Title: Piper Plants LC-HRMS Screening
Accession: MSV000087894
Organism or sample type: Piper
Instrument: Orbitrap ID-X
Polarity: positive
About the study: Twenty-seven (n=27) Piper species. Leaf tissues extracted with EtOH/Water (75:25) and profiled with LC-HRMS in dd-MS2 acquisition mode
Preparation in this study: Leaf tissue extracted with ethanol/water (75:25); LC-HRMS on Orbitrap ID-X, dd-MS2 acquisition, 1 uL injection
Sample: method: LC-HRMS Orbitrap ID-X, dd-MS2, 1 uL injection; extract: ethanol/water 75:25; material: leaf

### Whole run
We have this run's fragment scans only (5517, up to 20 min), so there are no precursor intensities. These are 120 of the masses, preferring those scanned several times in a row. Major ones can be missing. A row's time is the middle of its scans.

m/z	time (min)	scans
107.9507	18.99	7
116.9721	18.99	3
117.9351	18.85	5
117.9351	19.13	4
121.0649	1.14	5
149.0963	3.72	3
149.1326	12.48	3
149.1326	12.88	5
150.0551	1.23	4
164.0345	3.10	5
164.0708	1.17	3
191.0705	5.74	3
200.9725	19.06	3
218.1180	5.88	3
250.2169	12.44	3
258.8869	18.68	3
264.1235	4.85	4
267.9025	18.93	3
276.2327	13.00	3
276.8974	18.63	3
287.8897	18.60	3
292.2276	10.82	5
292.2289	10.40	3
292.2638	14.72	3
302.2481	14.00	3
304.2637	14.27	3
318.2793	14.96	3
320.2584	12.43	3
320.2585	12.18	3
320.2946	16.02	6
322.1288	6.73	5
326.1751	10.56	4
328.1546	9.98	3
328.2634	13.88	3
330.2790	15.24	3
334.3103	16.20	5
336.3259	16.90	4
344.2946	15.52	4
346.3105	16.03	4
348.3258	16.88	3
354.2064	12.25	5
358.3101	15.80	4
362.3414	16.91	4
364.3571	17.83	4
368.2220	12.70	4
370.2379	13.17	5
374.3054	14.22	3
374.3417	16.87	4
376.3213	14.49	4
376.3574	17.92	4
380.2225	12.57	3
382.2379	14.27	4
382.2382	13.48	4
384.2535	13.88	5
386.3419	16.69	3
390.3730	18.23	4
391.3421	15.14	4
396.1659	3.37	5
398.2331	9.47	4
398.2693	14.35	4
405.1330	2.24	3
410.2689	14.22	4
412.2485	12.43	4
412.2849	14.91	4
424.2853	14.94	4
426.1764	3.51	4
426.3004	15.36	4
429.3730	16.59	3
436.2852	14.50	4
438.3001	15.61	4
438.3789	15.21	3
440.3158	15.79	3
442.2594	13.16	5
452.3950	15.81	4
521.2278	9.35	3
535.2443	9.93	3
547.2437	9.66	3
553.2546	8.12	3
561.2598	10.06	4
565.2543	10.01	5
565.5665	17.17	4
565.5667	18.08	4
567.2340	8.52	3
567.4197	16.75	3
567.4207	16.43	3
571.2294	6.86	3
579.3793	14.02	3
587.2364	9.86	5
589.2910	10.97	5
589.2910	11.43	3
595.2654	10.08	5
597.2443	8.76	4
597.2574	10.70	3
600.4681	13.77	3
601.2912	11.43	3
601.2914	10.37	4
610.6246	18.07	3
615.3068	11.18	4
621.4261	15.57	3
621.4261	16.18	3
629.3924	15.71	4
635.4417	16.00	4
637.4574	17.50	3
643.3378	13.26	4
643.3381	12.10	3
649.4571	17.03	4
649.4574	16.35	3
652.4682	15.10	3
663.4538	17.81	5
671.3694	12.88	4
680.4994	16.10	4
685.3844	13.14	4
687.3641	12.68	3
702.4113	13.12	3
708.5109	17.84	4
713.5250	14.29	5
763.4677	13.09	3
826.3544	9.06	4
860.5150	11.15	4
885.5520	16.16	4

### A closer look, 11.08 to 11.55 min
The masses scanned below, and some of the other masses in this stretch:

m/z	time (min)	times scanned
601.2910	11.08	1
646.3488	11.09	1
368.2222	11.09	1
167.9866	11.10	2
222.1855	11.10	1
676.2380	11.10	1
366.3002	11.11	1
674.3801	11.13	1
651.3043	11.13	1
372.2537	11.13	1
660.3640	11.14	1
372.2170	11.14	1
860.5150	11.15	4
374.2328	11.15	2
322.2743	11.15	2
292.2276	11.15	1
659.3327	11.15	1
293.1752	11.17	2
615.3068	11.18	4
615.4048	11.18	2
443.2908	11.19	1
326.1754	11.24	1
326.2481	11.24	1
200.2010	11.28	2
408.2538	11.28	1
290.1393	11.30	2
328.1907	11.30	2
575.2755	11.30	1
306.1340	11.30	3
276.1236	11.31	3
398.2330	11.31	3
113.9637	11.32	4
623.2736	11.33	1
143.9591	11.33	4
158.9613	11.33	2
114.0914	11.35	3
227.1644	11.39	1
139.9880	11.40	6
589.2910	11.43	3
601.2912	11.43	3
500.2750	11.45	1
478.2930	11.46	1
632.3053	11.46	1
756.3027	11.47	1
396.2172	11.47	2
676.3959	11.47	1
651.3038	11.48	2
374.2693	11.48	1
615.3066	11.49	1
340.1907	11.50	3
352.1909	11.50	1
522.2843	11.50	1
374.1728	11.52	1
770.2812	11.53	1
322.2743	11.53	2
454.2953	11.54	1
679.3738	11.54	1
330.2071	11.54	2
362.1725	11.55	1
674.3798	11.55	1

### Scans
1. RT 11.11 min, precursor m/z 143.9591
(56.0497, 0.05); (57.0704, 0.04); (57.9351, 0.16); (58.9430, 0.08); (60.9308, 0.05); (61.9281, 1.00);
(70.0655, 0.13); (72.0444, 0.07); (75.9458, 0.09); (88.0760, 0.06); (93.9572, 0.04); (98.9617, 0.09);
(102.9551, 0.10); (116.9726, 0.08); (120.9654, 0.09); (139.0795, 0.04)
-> Reads as inorganic or metal-containing ion.

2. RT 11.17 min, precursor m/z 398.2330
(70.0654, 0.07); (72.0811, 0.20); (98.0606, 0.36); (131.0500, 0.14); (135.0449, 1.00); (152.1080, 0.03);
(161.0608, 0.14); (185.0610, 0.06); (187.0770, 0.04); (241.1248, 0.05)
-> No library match. Formula: undetermined. By mass alone: 98.0606 C5H8NO+, 72.0811 C4H10N+, 70.0654 C4H8N+.

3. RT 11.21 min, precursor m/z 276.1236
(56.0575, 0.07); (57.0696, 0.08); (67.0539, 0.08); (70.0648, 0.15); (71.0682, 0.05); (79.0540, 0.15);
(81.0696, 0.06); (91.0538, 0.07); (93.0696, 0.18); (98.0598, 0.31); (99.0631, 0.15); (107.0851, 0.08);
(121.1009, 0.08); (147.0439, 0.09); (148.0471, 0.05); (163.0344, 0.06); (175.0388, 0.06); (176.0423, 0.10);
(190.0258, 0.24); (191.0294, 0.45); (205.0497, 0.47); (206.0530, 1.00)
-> Ion formula C15H18NO4+; adduct and structure open. Some main peaks are unassigned, so the spectrum may be mixed.

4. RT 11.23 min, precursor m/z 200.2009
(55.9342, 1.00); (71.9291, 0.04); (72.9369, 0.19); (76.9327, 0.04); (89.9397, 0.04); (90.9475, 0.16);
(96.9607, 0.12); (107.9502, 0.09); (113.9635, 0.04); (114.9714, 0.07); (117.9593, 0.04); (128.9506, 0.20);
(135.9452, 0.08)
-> Ion formula C12H26NO+; adduct and structure open. Some main peaks are unassigned, so the spectrum may be mixed.

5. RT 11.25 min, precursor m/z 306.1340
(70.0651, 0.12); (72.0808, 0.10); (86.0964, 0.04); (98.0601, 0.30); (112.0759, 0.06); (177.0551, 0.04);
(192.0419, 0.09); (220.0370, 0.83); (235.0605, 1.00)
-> [M+H]+ of C16H19NO5; a weak lead is COc1c(C=CC(=O)N2CCCC2)cc2c(c1OC)OCO2 or something close to it.
Peak assignments:
70.0651 = C4H8N+
72.0808 = C4H10N+
86.0964 = C5H12N+
98.0601 = C5H8NO+
112.0759 = C6H10NO+
177.0551 = C10H9O3+
220.0370 = C11H8O5+•
235.0605 = C12H11O5+ (C4H9N lost)
Chance of each structure for C16H19NO5 [M+H]+:
COc1c(C=CC(=O)N2CCCC2)cc2c(c1OC)OCO2: 0.29
COc1cc(C=CC(=O)N2CCCC2)c(OC)c2c1OCO2: 0.29
other: 0.42

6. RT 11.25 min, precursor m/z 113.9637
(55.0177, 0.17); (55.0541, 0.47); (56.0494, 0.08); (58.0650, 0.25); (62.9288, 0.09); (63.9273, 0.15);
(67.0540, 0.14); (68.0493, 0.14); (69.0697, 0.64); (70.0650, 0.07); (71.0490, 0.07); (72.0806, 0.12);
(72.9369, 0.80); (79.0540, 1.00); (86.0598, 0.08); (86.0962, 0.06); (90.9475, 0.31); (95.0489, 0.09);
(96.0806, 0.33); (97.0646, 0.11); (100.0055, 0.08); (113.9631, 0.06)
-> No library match. Formula: undetermined.

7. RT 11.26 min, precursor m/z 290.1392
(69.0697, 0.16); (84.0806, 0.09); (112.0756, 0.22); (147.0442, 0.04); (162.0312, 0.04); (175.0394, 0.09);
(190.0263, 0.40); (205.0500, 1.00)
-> [M+H]+ of C16H19NO4; a weak lead is COc1cc2c(cc1C=CC(=O)N1CCCCC1)OCO2 or something close to it.
Peak assignments:
69.0697 = C5H9+
84.0806 = C5H10N+
112.0756 = C6H10NO+
147.0442 = C9H7O2+
175.0394 = C10H7O3+
190.0263 = C10H6O4+•
205.0500 = C11H9O4+ (C5H11N lost)
Chance of each structure for C16H19NO4 [M+H]+:
COc1cc2c(cc1C=CC(=O)N1CCCCC1)OCO2: 0.40
COc1cc(C=CC(=O)N2CCCCC2)cc2c1OCO2: 0.04
other: 0.56

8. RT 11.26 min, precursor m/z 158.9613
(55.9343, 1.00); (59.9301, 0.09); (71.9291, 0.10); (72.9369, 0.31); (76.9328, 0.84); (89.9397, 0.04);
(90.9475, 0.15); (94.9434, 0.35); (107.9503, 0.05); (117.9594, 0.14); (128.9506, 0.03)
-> Reads as salt cluster ion.

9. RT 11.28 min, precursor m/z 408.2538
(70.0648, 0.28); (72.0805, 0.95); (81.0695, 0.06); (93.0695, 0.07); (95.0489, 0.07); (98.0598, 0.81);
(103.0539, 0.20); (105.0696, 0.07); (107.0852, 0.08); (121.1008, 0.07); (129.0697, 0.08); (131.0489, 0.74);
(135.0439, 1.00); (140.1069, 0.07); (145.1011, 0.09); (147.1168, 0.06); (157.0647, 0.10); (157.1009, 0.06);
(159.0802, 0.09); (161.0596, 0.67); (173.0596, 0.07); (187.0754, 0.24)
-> Ion formula C26H34NO3+; adduct and structure open.
Peak assignments:
70.0648 = C4H8N+
72.0805 = C4H10N+
81.0695 = C6H9+
93.0695 = C7H9+
95.0489 = C6H7O+
98.0598 = C5H8NO+
103.0539 = C8H7+
105.0696 = C8H9+
107.0852 = C8H11+
121.1008 = C9H13+
129.0697 = C10H9+
131.0489 = C9H7O+
135.0439 = C8H7O2+
140.1069 = C8H14NO+
145.1011 = C11H13+
147.1168 = C11H15+
157.0647 = C11H9O+
157.1009 = C12H13+
159.0802 = C11H11O+
161.0596 = C10H9O2+
173.0596 = C11H9O2+
187.0754 = C12H11O2+

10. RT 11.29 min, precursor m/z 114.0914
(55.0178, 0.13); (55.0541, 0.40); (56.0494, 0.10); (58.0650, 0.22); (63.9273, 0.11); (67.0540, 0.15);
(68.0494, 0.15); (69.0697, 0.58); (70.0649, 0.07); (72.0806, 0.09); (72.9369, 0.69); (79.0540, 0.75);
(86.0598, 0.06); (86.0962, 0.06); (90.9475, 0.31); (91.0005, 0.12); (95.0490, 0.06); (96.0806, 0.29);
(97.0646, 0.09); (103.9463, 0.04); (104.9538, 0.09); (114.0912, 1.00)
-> Ion C6H12NO+, likely [M+H]+ of C6H11NO; structure open.
Peak assignments:
55.0178 = C3H3O+ (C3H9N lost)
55.0541 = C4H7+ (C2H5NO lost)
56.0494 = C3H6N+ (C3H6O lost)
58.0650 = C3H8N+ (C3H4O lost)
67.0540 = C5H7+ (CH5NO lost)
68.0494 = C4H6N+ (C2H6O lost)
69.0697 = C5H9+ (CH3NO lost)
70.0649 = C4H8N+ (C2H4O lost)
72.0806 = C4H10N+ (C2H2O lost)
79.0540 = C6H7+ (H2O + NH3 lost)
86.0598 = C4H8NO+ (C2H4 lost)
86.0962 = C5H12N+ (CO lost)
96.0806 = C6H10N+ (H2O lost)
97.0646 = C6H9O+ (NH3 lost)
114.0912 = C6H12NO+ precursor
Chance of each structure:
Caprolactam, OC1=NCCCCC1 as [M+H]+: 0.12
Aminocaproic acid, NCCCCCC(=O)O as [M+H-H2O]+: 0.04
Leucine, CC(C)CC(N)C(=O)O as [M+H-H2O]+: 0.04
3-iminohexan-2-one, CCCC(=N)C(C)=O as [M+H]+: 0.03
other: 0.77

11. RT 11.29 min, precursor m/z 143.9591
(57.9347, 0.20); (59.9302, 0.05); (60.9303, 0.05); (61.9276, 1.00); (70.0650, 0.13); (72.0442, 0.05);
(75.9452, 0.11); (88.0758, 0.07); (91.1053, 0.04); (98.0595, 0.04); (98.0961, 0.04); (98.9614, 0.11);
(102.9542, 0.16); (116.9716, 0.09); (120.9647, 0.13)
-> Reads as inorganic or metal-containing ion.

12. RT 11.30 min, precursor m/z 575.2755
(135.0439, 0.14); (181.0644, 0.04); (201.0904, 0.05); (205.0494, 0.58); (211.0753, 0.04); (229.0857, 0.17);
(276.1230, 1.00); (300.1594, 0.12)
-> Ion formula probably C33H39N2O7+.
Peak assignments:
135.0439 = C8H7O2+
181.0644 = C13H9O+
201.0904 = C13H13O2+
205.0494 = C11H9O4+
229.0857 = C14H13O3+
276.1230 = C15H18NO4+
300.1594 = C18H22NO3+

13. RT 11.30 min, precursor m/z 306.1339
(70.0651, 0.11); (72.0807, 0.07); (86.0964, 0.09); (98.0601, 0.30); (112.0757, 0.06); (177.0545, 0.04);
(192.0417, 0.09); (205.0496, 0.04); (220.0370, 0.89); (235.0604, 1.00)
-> [M+H]+ of C16H19NO5; a weak lead is COc1c(C=CC(=O)N2CCCC2)cc2c(c1OC)OCO2 or something close to it.
Peak assignments:
70.0651 = C4H8N+
72.0807 = C4H10N+
86.0964 = C5H12N+
98.0601 = C5H8NO+
112.0757 = C6H10NO+
205.0496 = C11H9O4+
220.0370 = C11H8O5+•
235.0604 = C12H11O5+ (C4H9N lost)
Chance of each structure for C16H19NO5 [M+H]+:
COc1c(C=CC(=O)N2CCCC2)cc2c(c1OC)OCO2: 0.29
COc1cc(C=CC(=O)N2CCCC2)c(OC)c2c1OCO2: 0.29
other: 0.42

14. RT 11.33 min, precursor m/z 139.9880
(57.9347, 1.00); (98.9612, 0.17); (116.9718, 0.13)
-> Reads as inorganic or metal-containing ion.

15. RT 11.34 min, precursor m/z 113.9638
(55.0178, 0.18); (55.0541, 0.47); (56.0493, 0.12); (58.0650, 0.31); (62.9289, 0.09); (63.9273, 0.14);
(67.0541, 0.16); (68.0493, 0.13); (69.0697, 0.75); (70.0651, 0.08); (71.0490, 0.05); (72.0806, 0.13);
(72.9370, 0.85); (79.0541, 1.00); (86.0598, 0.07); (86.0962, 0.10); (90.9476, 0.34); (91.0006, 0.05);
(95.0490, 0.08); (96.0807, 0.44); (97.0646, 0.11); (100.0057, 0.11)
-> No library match. Formula: undetermined.

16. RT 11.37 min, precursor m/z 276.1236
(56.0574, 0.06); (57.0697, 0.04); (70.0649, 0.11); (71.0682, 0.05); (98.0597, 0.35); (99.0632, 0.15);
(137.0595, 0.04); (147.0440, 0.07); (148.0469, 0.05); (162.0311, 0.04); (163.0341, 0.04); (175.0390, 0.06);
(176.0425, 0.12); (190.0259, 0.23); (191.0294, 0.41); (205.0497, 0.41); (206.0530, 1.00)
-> Ion formula C15H18NO4+; adduct and structure open. Some main peaks are unassigned, so the spectrum may be mixed.

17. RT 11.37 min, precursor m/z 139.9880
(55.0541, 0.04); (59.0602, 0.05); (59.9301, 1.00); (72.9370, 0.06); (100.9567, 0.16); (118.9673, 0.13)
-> Reads as inorganic or metal-containing ion.

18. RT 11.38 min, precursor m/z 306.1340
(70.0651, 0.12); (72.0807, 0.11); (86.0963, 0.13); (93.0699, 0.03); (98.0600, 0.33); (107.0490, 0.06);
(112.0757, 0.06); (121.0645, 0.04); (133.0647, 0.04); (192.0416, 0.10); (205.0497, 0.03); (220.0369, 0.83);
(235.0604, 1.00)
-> [M+H]+ of C16H19NO5; a weak lead is COc1c(C=CC(=O)N2CCCC2)cc2c(c1OC)OCO2 or something close to it.
Peak assignments:
70.0651 = C4H8N+
72.0807 = C4H10N+
86.0963 = C5H12N+
98.0600 = C5H8NO+
107.0490 = C7H7O+
112.0757 = C6H10NO+
192.0416 = C10H8O4+•
220.0369 = C11H8O5+•
235.0604 = C12H11O5+ (C4H9N lost)
Chance of each structure for C16H19NO5 [M+H]+:
COc1c(C=CC(=O)N2CCCC2)cc2c(c1OC)OCO2: 0.28
COc1cc(C=CC(=O)N2CCCC2)c(OC)c2c1OCO2: 0.28
other: 0.44

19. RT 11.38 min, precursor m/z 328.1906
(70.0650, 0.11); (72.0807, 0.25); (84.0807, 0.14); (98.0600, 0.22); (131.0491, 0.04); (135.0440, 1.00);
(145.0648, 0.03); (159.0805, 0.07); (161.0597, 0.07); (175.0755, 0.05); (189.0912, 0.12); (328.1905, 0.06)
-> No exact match. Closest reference: Pipernonaline, O=C(C=CCCCCC=Cc1ccc2c(c1)OCO2)N1CCCCC1 ([M+H]+ 342.2064), shifted by -14.0157 (-CH2). So [M+H]+ of C20H25NO3. The formula is firmer than the structure.
Peak assignments:
70.0650 = C4H8N+
72.0807 = C4H10N+
84.0807 = C5H10N+
98.0600 = C5H8NO+
131.0491 = C9H7O+
135.0440 = C8H7O2+
145.0648 = C10H9O+
161.0597 = C10H9O2+
175.0755 = C11H11O2+
189.0912 = C12H13O2+
328.1905 = C20H26NO3+ precursor

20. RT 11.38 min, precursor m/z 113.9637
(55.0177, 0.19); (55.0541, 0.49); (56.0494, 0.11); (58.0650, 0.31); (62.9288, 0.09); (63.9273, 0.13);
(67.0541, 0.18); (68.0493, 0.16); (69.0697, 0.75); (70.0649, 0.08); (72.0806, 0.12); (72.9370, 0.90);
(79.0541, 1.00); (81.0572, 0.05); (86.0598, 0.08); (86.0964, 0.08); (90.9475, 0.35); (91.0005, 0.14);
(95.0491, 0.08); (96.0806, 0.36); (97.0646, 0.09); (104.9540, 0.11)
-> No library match. Formula: undetermined.

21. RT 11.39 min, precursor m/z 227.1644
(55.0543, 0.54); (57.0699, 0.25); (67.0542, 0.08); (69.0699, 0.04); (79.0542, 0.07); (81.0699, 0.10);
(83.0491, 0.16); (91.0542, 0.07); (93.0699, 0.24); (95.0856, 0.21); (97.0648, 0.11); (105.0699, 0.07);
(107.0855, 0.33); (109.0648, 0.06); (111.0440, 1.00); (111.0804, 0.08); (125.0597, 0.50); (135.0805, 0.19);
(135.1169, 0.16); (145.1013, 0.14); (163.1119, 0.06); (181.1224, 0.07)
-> Ion C13H23O3+, likely [M+H]+ of C13H22O3; structure open.
Peak assignments:
55.0543 = C4H7+
57.0699 = C4H9+
67.0542 = C5H7+
69.0699 = C5H9+
79.0542 = C6H7+
81.0699 = C6H9+
83.0491 = C5H7O+
91.0542 = C7H7+
93.0699 = C7H9+
95.0856 = C7H11+
97.0648 = C6H9O+
105.0699 = C8H9+
107.0855 = C8H11+
109.0648 = C7H9O+
111.0440 = C6H7O2+
111.0804 = C7H11O+
125.0597 = C7H9O2+
135.1169 = C10H15+ (C3H8O3 lost)
145.1013 = C11H13+
163.1119 = C11H15O+
181.1224 = C11H17O2+ (C2H6O lost)

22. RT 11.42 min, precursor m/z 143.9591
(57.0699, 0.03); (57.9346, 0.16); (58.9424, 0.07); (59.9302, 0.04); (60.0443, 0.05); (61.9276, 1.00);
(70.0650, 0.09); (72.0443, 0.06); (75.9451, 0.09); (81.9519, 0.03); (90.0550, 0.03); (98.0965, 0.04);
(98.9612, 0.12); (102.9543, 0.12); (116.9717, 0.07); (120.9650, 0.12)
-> Reads as inorganic or metal-containing ion.

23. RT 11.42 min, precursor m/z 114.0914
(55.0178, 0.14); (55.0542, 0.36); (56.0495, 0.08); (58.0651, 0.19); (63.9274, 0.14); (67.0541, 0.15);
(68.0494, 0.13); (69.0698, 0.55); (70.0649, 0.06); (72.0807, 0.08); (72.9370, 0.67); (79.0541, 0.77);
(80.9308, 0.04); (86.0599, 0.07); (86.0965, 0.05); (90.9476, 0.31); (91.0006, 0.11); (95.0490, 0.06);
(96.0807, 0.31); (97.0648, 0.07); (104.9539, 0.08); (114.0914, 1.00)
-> Ion C6H12NO+, likely [M+H]+ of C6H11NO; structure open.
Peak assignments:
55.0178 = C3H3O+ (C3H9N lost)
55.0542 = C4H7+ (C2H5NO lost)
56.0495 = C3H6N+ (C3H6O lost)
58.0651 = C3H8N+ (C3H4O lost)
67.0541 = C5H7+ (CH5NO lost)
68.0494 = C4H6N+ (C2H6O lost)
69.0698 = C5H9+ (CH3NO lost)
70.0649 = C4H8N+ (C2H4O lost)
72.0807 = C4H10N+ (C2H2O lost)
79.0541 = C6H7+ (H2O + NH3 lost)
86.0599 = C4H8NO+ (C2H4 lost)
86.0965 = C5H12N+ (CO lost)
96.0807 = C6H10N+ (H2O lost)
97.0648 = C6H9O+ (NH3 lost)
114.0914 = C6H12NO+ precursor
Chance of each structure:
Caprolactam, OC1=NCCCCC1 as [M+H]+: 0.12
Aminocaproic acid, NCCCCCC(=O)O as [M+H-H2O]+: 0.04
Leucine, CC(C)CC(N)C(=O)O as [M+H-H2O]+: 0.04
3-iminohexan-2-one, CCCC(=N)C(C)=O as [M+H]+: 0.03
other: 0.77

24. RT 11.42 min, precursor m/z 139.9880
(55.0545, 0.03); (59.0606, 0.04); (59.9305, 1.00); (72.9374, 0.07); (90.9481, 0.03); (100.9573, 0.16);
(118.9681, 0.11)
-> Reads as inorganic or metal-containing ion.

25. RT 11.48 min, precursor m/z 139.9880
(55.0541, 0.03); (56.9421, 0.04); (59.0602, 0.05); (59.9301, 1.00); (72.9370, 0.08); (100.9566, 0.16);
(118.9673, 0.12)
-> Reads as inorganic or metal-containing ion.

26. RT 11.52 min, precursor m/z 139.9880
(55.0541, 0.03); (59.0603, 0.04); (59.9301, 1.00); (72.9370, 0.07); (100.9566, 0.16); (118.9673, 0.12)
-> Reads as inorganic or metal-containing ion.

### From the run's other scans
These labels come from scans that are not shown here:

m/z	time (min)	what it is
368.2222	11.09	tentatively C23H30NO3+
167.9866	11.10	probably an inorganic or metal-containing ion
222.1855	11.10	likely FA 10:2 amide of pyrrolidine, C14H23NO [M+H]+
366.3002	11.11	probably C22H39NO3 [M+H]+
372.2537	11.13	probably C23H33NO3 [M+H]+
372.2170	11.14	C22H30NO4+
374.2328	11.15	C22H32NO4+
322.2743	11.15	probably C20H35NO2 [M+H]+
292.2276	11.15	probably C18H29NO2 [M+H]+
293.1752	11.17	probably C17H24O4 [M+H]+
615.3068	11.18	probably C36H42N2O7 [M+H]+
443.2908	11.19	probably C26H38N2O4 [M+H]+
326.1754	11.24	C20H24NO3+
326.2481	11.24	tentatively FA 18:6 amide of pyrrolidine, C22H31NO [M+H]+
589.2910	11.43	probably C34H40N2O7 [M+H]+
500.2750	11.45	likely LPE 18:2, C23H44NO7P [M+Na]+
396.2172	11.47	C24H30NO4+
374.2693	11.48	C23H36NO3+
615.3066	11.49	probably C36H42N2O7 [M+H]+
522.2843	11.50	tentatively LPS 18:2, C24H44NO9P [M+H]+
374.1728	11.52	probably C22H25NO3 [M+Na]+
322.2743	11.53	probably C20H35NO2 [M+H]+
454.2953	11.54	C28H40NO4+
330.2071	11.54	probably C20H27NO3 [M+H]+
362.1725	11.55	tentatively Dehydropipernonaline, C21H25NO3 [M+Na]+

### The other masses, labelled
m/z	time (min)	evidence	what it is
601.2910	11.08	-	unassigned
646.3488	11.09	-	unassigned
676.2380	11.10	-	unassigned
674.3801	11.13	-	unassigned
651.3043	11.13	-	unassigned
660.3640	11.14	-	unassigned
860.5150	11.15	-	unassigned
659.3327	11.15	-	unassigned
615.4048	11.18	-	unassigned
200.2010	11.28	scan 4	probably C12H26NO+ (the spectrum may be mixed)
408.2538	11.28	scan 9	C26H34NO3+
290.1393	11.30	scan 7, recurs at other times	tentatively COc1cc2c(cc1C=CC(=O)N1CCCCC1)OCO2 or an isomer, C16H19NO4 [M+H]+ (perhaps background, or a peak's tail)
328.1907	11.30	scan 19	probably C20H25NO3 [M+H]+
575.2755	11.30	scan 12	tentatively C33H39N2O7+
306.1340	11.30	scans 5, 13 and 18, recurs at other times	tentatively COc1c(C=CC(=O)N2CCCC2)cc2c(c1OC)OCO2 or an isomer, C16H19NO5 [M+H]+ (perhaps background, or a peak's tail)
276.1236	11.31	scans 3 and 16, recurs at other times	probably C15H18NO4+ (the spectrum may be mixed) (perhaps background, or a peak's tail)
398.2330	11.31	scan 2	unassigned
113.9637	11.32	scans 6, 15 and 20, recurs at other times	unassigned (perhaps background, or a peak's tail)
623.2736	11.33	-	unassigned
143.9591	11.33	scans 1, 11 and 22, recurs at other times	probably an inorganic or metal-containing ion (perhaps background, or a peak's tail)
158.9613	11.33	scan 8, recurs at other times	probably a salt cluster ion (perhaps background, or a peak's tail)
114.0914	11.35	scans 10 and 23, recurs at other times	probably C6H11NO [M+H]+ (perhaps background, or a peak's tail)
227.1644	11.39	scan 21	probably C13H22O3 [M+H]+
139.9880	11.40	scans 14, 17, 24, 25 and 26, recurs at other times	probably an inorganic or metal-containing ion (perhaps background, or a peak's tail)
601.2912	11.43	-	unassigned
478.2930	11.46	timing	probably [M+H]+ of the molecule that gives 500.2750 (likely LPE 18:2)
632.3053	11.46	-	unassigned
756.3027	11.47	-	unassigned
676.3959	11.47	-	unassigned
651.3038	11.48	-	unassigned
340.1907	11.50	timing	probably [M+H]+ of the molecule that gives 362.1725 (tentatively Dehydropipernonaline)
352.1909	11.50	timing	probably [M+H]+ of the molecule that gives 374.1728 (C22H25NO3)
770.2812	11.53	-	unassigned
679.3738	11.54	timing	probably [2M+H]+ of the molecule that gives 362.1725 (tentatively Dehydropipernonaline)
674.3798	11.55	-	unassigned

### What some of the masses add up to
- At 11.45 min, 2 masses probably come from one molecule, likely LPE 18:2 (C23H44NO7P): 500.2750 [M+Na]+ and 478.2930 [M+H]+.
- At 11.52 min, 2 masses probably come from one molecule, C22H25NO3: 374.1728 [M+Na]+ and 352.1909 [M+H]+.
- At 11.55 min, 3 masses probably come from one molecule, tentatively Dehydropipernonaline (C21H25NO3): 362.1725 [M+Na]+, 340.1907 [M+H]+ and 679.3738 [2M+H]+.